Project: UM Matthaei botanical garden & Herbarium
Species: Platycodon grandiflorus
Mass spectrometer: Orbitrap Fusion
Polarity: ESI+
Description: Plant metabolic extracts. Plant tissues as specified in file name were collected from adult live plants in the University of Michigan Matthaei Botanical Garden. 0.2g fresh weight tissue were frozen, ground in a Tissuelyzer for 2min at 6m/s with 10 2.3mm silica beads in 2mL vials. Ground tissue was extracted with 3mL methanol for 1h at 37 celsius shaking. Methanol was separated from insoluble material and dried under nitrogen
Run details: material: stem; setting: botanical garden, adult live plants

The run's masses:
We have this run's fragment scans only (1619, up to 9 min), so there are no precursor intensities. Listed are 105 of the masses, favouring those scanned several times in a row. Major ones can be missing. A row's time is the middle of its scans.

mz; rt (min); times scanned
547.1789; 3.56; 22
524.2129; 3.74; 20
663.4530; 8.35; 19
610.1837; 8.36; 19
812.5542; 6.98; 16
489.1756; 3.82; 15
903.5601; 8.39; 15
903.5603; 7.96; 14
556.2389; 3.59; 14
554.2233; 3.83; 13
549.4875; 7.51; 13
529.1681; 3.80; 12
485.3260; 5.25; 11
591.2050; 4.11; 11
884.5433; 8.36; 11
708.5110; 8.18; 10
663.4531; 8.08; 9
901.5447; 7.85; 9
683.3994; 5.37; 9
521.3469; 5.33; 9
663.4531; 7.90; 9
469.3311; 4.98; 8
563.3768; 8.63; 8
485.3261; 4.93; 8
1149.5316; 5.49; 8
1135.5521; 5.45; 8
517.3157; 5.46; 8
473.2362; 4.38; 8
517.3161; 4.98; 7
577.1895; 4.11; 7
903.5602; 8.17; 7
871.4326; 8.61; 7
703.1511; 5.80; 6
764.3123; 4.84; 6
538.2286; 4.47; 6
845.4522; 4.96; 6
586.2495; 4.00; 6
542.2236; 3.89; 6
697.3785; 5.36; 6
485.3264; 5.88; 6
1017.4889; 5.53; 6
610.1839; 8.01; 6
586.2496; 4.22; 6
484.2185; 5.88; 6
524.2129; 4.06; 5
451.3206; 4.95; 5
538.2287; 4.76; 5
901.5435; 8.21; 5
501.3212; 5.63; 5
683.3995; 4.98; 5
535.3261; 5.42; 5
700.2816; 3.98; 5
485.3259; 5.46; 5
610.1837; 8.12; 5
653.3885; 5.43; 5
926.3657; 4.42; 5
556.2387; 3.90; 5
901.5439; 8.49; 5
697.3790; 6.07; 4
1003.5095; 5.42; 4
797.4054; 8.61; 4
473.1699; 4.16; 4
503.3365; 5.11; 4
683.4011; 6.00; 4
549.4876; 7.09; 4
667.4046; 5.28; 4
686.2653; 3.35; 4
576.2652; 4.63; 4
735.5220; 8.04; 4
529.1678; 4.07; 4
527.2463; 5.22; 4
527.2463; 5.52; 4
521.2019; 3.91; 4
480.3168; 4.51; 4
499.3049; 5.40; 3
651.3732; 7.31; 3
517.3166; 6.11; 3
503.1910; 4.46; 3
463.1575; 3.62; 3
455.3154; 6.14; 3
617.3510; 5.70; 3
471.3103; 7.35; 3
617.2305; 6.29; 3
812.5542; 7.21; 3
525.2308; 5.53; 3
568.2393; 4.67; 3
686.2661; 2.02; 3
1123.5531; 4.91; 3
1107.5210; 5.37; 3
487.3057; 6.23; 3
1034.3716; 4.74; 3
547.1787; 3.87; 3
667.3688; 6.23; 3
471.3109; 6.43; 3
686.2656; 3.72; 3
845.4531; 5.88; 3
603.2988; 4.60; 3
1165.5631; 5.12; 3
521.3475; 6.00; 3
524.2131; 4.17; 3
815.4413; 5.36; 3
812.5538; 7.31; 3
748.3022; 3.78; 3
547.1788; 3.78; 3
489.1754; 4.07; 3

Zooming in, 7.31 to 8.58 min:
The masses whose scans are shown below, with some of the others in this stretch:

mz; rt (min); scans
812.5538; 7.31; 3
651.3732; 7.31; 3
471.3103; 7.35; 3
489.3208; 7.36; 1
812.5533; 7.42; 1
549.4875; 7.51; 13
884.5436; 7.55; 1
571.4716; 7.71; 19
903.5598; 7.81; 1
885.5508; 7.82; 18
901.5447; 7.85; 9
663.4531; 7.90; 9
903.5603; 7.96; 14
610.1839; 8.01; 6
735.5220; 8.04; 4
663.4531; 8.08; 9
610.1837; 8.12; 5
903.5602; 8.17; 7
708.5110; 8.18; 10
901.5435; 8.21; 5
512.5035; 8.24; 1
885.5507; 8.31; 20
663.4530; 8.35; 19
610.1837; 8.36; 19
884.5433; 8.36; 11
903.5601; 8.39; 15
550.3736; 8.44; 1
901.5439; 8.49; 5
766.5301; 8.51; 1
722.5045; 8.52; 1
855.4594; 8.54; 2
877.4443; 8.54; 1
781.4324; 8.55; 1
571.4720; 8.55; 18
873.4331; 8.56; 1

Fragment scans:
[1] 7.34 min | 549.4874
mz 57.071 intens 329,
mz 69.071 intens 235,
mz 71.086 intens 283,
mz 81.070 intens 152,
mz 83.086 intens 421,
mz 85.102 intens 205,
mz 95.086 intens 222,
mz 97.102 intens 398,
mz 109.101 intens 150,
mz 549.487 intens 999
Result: Composition C35H65O4+; not identified further.
Fragment ions:
- m/z 57.071 C4H9+
- m/z 69.071 C5H9+
- m/z 71.086 C5H11+
- m/z 81.070 C6H9+
- m/z 83.086 C6H11+
- m/z 85.102 C6H13+
- m/z 95.086 C7H11+
- m/z 97.102 C7H13+
- m/z 109.101 C8H13+
- m/z 549.487 C35H65O4+ (precursor)

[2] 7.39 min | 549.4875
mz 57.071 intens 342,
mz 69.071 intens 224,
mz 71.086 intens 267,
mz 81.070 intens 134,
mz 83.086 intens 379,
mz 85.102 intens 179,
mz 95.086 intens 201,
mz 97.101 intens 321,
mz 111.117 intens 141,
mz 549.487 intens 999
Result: Composition C35H65O4+; not identified further.
Fragment ions:
- m/z 57.071 C4H9+
- m/z 69.071 C5H9+
- m/z 71.086 C5H11+
- m/z 81.070 C6H9+
- m/z 83.086 C6H11+
- m/z 85.102 C6H13+
- m/z 95.086 C7H11+
- m/z 97.101 C7H13+
- m/z 111.117 C8H15+
- m/z 549.487 C35H65O4+ (precursor)

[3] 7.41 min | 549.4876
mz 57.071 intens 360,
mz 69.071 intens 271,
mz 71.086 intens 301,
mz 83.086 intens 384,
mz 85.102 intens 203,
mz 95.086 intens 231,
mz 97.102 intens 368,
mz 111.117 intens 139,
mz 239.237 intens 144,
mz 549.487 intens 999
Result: Composition C35H65O4+; not identified further.
Fragment ions:
- m/z 57.071 C4H9+
- m/z 69.071 C5H9+
- m/z 71.086 C5H11+
- m/z 83.086 C6H11+
- m/z 85.102 C6H13+
- m/z 95.086 C7H11+
- m/z 97.102 C7H13+
- m/z 111.117 C8H15+
- m/z 239.237 C16H31O+
- m/z 549.487 C35H65O4+ (precursor)

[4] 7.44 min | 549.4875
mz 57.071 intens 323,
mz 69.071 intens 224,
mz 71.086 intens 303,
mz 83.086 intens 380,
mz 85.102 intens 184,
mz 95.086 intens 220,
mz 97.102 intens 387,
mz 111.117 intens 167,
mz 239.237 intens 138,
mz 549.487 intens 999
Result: Composition C35H65O4+; not identified further.
Fragment ions:
- m/z 57.071 C4H9+
- m/z 69.071 C5H9+
- m/z 71.086 C5H11+
- m/z 83.086 C6H11+
- m/z 85.102 C6H13+
- m/z 95.086 C7H11+
- m/z 97.102 C7H13+
- m/z 111.117 C8H15+
- m/z 239.237 C16H31O+
- m/z 549.487 C35H65O4+ (precursor)

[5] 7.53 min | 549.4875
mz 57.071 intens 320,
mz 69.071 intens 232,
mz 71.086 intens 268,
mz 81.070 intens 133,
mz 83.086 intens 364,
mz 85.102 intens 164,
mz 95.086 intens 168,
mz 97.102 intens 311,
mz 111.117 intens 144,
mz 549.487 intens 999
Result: Composition C35H65O4+; not identified further.
Fragment ions:
- m/z 57.071 C4H9+
- m/z 69.071 C5H9+
- m/z 71.086 C5H11+
- m/z 81.070 C6H9+
- m/z 83.086 C6H11+
- m/z 85.102 C6H13+
- m/z 95.086 C7H11+
- m/z 97.102 C7H13+
- m/z 111.117 C8H15+
- m/z 549.487 C35H65O4+ (precursor)

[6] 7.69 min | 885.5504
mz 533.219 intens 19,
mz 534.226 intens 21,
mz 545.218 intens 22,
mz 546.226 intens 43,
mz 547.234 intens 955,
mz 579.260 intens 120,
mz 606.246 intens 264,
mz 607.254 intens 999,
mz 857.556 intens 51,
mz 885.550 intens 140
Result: Tentatively Pheophytin-b, C=Cc1c(C)c2cc3nc(c4c5[nH]c(cc6nc(cc1[nH]2)C(C=O)=C6CC)c(C)c5C(=O)C4C(=O)OC)C(CCC(=O)OCC=C(C)CCCC(C)CCCC(C)CCCC(C)C)C3C or a related isomer (C55H72N4O6, [M+H]+). Class: Tetrapyrroles and derivatives.
Fragment ions:
- m/z 546.226 C35H32NO5+
- m/z 547.234 C33H31N4O4+
- m/z 579.260 C34H35N4O5+
- m/z 606.246 C35H34N4O6+•
- m/z 607.254 C35H35N4O6+
- m/z 857.556 C54H73N4O5+
- m/z 885.550 C55H73N4O6+ (precursor)

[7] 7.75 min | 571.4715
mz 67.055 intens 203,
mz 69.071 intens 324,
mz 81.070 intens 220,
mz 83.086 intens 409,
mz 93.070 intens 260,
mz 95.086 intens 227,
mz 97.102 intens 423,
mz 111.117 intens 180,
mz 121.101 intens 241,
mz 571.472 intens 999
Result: Ion formula probably C37H63O4+.
Fragment ions:
- m/z 67.055 C5H7+
- m/z 69.071 C5H9+
- m/z 81.070 C6H9+
- m/z 83.086 C6H11+
- m/z 93.070 C7H9+
- m/z 95.086 C7H11+
- m/z 97.102 C7H13+
- m/z 111.117 C8H15+
- m/z 121.101 C9H13+
- m/z 571.472 C37H63O4+ (precursor)

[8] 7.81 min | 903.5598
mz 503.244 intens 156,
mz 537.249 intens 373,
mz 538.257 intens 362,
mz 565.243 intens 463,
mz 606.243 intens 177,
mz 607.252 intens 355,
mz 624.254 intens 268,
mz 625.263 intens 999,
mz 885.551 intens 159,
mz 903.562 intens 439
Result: Tentatively C=Cc1c(C)c2cc3nc(c4c5nc(cc6[nH]c(cc1[nH]2)c(C)c6CC)C(C)=C5C(=O)OC4(O)C(=O)OC)C(CCC(=O)OCC=C(C)CCCC(C)CCCC(C)CCCC(C)C)C3C or a related isomer (C55H74N4O7, [M+H]+).
Fragment ions:
- m/z 537.249 C32H33N4O4+
- m/z 565.243 C33H33N4O5+
- m/z 607.252 C35H35N4O6+
- m/z 625.263 C35H37N4O7+
- m/z 885.551 C55H73N4O6+
- m/z 903.562 C55H75N4O7+ (precursor)

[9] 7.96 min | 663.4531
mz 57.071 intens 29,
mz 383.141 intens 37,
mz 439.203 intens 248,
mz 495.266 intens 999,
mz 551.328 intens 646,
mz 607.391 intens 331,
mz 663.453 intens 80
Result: [M+H]+, C42H63O4P, CC(C)(C)c1ccc(OP(=O)(Oc2ccc(C(C)(C)C)cc2C(C)(C)C)Oc2ccc(C(C)(C)C)cc2C(C)(C)C)c(C(C)(C)C)c1, Tris(2,4-di-tert-butylphenyl)phosphate [level 2].
Fragment ions:
- m/z 383.141 C22H24O4P+
- m/z 439.203 C26H32O4P+
- m/z 495.266 C30H40O4P+
- m/z 551.328 C34H48O4P+
- m/z 607.391 C38H56O4P+
- m/z 663.453 C42H64O4P+ (precursor)

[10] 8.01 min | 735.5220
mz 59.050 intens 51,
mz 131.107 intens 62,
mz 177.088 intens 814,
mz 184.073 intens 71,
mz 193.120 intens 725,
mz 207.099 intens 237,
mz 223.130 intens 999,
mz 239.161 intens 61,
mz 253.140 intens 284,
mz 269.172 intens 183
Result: Ion formula probably C37H76NaO12+. Another ion of the same compound would help confirm this.
Fragment ions:
- m/z 59.050 C3H7O+
- m/z 131.107 C7H15O2+
- m/z 239.161 C12H24NaO3+
- m/z 269.172 C13H26NaO4+

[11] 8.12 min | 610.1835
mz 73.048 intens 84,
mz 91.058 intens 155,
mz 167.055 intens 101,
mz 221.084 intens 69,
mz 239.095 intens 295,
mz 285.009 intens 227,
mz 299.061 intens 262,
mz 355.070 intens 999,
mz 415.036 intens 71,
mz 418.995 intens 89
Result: Reads as siloxane background ion.

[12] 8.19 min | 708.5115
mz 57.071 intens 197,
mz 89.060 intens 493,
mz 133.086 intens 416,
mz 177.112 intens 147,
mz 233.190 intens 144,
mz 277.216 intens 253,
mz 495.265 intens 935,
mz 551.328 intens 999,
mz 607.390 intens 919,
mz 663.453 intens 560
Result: Neutral losses: C2H7N to 663.453. Fragments with one fitting formula: 133.086 C6H13O3+, 89.060 C4H9O2+, 57.071 C4H9+. Often a marker: 133.086 (polyethylene glycol unit), 89.060 (polyethylene glycol unit); isomers are possible.

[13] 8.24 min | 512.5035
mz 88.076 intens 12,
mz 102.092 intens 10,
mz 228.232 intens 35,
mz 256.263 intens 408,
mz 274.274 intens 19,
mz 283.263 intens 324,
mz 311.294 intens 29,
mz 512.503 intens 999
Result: Composition C32H66NO3+; not identified further.
Fragment ions:
- m/z 228.232 C14H30NO+
- m/z 256.263 C16H34NO+
- m/z 274.274 C16H36NO2+
- m/z 283.263 C18H35O2+
- m/z 311.294 C20H39O2+
- m/z 512.503 C32H66NO3+ (precursor)

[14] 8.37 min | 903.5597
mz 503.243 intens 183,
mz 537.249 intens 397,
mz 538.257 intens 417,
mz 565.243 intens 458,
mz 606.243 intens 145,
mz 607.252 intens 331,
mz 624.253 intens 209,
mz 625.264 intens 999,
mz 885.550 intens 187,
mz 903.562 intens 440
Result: Tentatively C=Cc1c(C)c2cc3nc(c4c5nc(cc6[nH]c(cc1[nH]2)c(C)c6CC)C(C)=C5C(=O)OC4(O)C(=O)OC)C(CCC(=O)OCC=C(C)CCCC(C)CCCC(C)CCCC(C)C)C3C or a related isomer (C55H74N4O7, [M+H]+).
Fragment ions:
- m/z 537.249 C32H33N4O4+
- m/z 565.243 C33H33N4O5+
- m/z 607.252 C35H35N4O6+
- m/z 625.264 C35H37N4O7+
- m/z 885.550 C55H73N4O6+
- m/z 903.562 C55H75N4O7+ (precursor)

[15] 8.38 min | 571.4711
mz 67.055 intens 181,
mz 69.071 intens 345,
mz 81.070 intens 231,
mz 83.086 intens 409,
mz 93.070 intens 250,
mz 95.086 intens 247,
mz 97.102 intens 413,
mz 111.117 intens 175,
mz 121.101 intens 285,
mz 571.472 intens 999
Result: Ion formula probably C37H63O4+.
Fragment ions:
- m/z 67.055 C5H7+
- m/z 69.071 C5H9+
- m/z 81.070 C6H9+
- m/z 83.086 C6H11+
- m/z 93.070 C7H9+
- m/z 95.086 C7H11+
- m/z 97.102 C7H13+
- m/z 111.117 C8H15+
- m/z 121.101 C9H13+
- m/z 571.472 C37H63O4+ (precursor)

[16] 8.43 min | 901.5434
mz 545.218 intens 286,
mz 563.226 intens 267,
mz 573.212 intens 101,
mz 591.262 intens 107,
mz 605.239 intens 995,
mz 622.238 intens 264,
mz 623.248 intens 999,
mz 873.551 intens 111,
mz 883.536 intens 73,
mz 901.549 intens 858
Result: Ion formula probably C55H73N4O7+.
Ranked candidates for C55H72N4O7 [M+H]+:
- C=Cc1c(C)c2cc3nc(c4c5[nH]c(cc6nc(cc1[nH]2)C(C=O)=C6CC)c(C)c5C(=O)C4(O)C(=O)OC)C(CCC(=O)OCC=C(C)CCCC(C)CCCC(C)CCCC(C)C)C3C: 0.43
- other: 0.57
Fragment ions:
- m/z 545.218 C33H29N4O4+
- m/z 563.226 C33H31N4O5+
- m/z 573.212 C34H29N4O5+
- m/z 591.262 C35H35N4O5+
- m/z 605.239 C35H33N4O6+
- m/z 623.248 C35H35N4O7+
- m/z 873.551 C54H73N4O6+
- m/z 883.536 C55H71N4O6+
- m/z 901.549 C55H73N4O7+ (precursor)

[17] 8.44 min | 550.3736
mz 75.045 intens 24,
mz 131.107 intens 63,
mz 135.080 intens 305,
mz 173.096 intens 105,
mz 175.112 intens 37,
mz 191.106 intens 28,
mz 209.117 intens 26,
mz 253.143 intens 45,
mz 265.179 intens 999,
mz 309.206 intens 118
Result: Tentatively CCCCOCCOCC(O)COc1ccc(C(C)(C)c2ccc(OCC(O)COCCCC)cc2)cc1 (C31H48O7, [M+NH4]+).
Ranked candidates for C31H48O7 [M+NH4]+:
- CCCCOCCOCC(O)COc1ccc(C(C)(C)c2ccc(OCC(O)COCCCC)cc2)cc1: 0.65
- CC(C)COCCOCC(O)COc1ccc(C(C)(C)c2ccc(OCC(O)COCC(C)C)cc2)cc1 (in silico): 0.03
- other: 0.32
Fragment ions:
- m/z 131.107 C7H15O2+
- m/z 135.080 C9H11O+
- m/z 173.096 C12H13O+
- m/z 253.143 C14H21O4+
- m/z 265.179 C16H25O3+
- m/z 309.206 C18H29O4+

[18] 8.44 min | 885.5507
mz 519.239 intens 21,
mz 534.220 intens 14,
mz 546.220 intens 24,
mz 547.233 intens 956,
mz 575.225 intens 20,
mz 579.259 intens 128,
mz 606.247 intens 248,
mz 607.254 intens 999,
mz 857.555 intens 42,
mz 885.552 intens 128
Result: Tentatively Pheophytin-b, C=Cc1c(C)c2cc3nc(c4c5[nH]c(cc6nc(cc1[nH]2)C(C=O)=C6CC)c(C)c5C(=O)C4C(=O)OC)C(CCC(=O)OCC=C(C)CCCC(C)CCCC(C)CCCC(C)C)C3C or a related isomer (C55H72N4O6, [M+H]+).
Fragment ions:
- m/z 547.233 C33H31N4O4+
- m/z 579.259 C34H35N4O5+
- m/z 606.247 C35H34N4O6+•
- m/z 607.254 C35H35N4O6+
- m/z 857.555 C54H73N4O5+
- m/z 885.552 C55H73N4O6+ (precursor)

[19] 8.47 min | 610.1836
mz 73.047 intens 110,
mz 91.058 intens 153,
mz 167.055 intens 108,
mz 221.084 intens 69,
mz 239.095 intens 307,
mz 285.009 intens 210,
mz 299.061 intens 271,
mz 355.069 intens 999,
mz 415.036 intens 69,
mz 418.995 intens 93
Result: Reads as siloxane background ion.

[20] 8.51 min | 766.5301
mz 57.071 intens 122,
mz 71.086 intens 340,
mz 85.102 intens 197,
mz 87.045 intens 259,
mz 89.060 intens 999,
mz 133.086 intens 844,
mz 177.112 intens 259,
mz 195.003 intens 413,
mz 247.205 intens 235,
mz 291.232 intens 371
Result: Tentatively CCCCCCCCCc1ccc(OCCOCCOCCOCCOCCOCCOCCOCCOCCOCCOCCOCCO)cc1 or a related isomer (C39H72O13, [M+NH4]+).
Ranked candidates for C39H72O13 [M+NH4]+:
- CCCCCCCCCc1ccc(OCCOCCOCCOCCOCCOCCOCCOCCOCCOCCOCCOCCO)cc1: 0.33
- CCCCCCC(C)(C)c1ccc(OCCOCCOCCOCCOCCOCCOCCOCCOCCOCCOCCOCCO)cc1: 0.04
- other: 0.63
Fragment ions:
- m/z 57.071 C4H9+
- m/z 71.086 C5H11+
- m/z 85.102 C6H13+
- m/z 87.045 C4H7O2+
- m/z 89.060 C4H9O2+
- m/z 133.086 C6H13O3+
- m/z 177.112 C8H17O4+
- m/z 247.205 C17H27O+
- m/z 291.232 C19H31O2+

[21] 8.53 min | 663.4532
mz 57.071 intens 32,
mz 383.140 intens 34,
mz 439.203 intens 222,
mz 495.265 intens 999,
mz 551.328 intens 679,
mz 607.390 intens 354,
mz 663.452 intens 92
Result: [M+H]+, C42H63O4P, c1(OP(=O)(Oc2ccc(C(C)(C)C)cc2C(C)(C)C)Oc2ccc(C(C)(C)C)cc2C(C)(C)C)ccc(C(C)(C)C)cc1C(C)(C)C, Tris(2,4-di-tert-butylphenyl)phosphate [level 2].
Fragment ions:
- m/z 383.140 C22H24O4P+
- m/z 439.203 C26H32O4P+
- m/z 495.265 C30H40O4P+
- m/z 551.328 C34H48O4P+
- m/z 607.390 C38H56O4P+
- m/z 663.452 C42H64O4P+ (precursor)

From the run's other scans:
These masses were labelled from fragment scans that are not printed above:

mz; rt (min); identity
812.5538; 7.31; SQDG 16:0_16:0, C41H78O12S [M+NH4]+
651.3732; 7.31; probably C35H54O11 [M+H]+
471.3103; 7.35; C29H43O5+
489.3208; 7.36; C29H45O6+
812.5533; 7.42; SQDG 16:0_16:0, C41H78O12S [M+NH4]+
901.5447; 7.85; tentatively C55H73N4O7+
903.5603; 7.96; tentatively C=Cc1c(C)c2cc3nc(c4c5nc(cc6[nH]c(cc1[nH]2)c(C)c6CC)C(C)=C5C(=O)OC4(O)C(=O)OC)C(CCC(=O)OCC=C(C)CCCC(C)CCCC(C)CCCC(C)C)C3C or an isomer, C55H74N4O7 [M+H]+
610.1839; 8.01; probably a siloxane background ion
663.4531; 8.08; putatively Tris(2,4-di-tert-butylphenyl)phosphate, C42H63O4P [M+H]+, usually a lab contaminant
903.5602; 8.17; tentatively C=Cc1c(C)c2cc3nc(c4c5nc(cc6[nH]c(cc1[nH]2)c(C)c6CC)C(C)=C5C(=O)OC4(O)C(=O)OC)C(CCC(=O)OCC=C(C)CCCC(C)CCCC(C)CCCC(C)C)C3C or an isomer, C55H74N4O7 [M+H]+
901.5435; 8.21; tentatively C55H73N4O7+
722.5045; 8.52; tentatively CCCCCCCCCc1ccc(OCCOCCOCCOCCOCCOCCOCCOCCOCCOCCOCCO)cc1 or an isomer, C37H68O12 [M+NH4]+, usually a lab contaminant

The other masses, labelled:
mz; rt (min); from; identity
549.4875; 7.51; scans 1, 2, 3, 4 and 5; C35H65O4+
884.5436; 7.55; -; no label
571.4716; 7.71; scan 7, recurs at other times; tentatively C37H63O4+ (perhaps background, or a peak's tail)
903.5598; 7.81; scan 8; tentatively C=Cc1c(C)c2cc3nc(c4c5nc(cc6[nH]c(cc1[nH]2)c(C)c6CC)C(C)=C5C(=O)OC4(O)C(=O)OC)C(CCC(=O)OCC=C(C)CCCC(C)CCCC(C)CCCC(C)C)C3C or an isomer, C55H74N4O7 [M+H]+
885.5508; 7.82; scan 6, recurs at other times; tentatively Pheophytin-b or an isomer, C55H72N4O6 [M+H]+ (perhaps background, or a peak's tail)
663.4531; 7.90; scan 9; putatively Tris(2,4-di-tert-butylphenyl)phosphate, C42H63O4P [M+H]+, usually a lab contaminant
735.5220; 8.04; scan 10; tentatively C37H76NaO12+
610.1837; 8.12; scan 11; probably a siloxane background ion
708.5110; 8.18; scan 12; no label
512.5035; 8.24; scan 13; C32H66NO3+
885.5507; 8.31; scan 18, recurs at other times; tentatively Pheophytin-b or an isomer, C55H72N4O6 [M+H]+ (perhaps background, or a peak's tail)
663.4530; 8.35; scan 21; putatively Tris(2,4-di-tert-butylphenyl)phosphate, C42H63O4P [M+H]+, usually a lab contaminant
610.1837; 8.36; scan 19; probably a siloxane background ion
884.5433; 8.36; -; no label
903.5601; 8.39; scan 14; tentatively C=Cc1c(C)c2cc3nc(c4c5nc(cc6[nH]c(cc1[nH]2)c(C)c6CC)C(C)=C5C(=O)OC4(O)C(=O)OC)C(CCC(=O)OCC=C(C)CCCC(C)CCCC(C)CCCC(C)C)C3C or an isomer, C55H74N4O7 [M+H]+
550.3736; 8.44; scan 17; tentatively CCCCOCCOCC(O)COc1ccc(C(C)(C)c2ccc(OCC(O)COCCCC)cc2)cc1, C31H48O7 [M+NH4]+, usually a lab contaminant
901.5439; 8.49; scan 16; tentatively C55H73N4O7+
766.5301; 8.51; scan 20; tentatively CCCCCCCCCc1ccc(OCCOCCOCCOCCOCCOCCOCCOCCOCCOCCOCCOCCO)cc1 or an isomer, C39H72O13 [M+NH4]+, usually a lab contaminant
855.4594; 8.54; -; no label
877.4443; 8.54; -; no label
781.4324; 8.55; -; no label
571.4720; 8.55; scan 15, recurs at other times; tentatively C37H63O4+ (perhaps background, or a peak's tail)
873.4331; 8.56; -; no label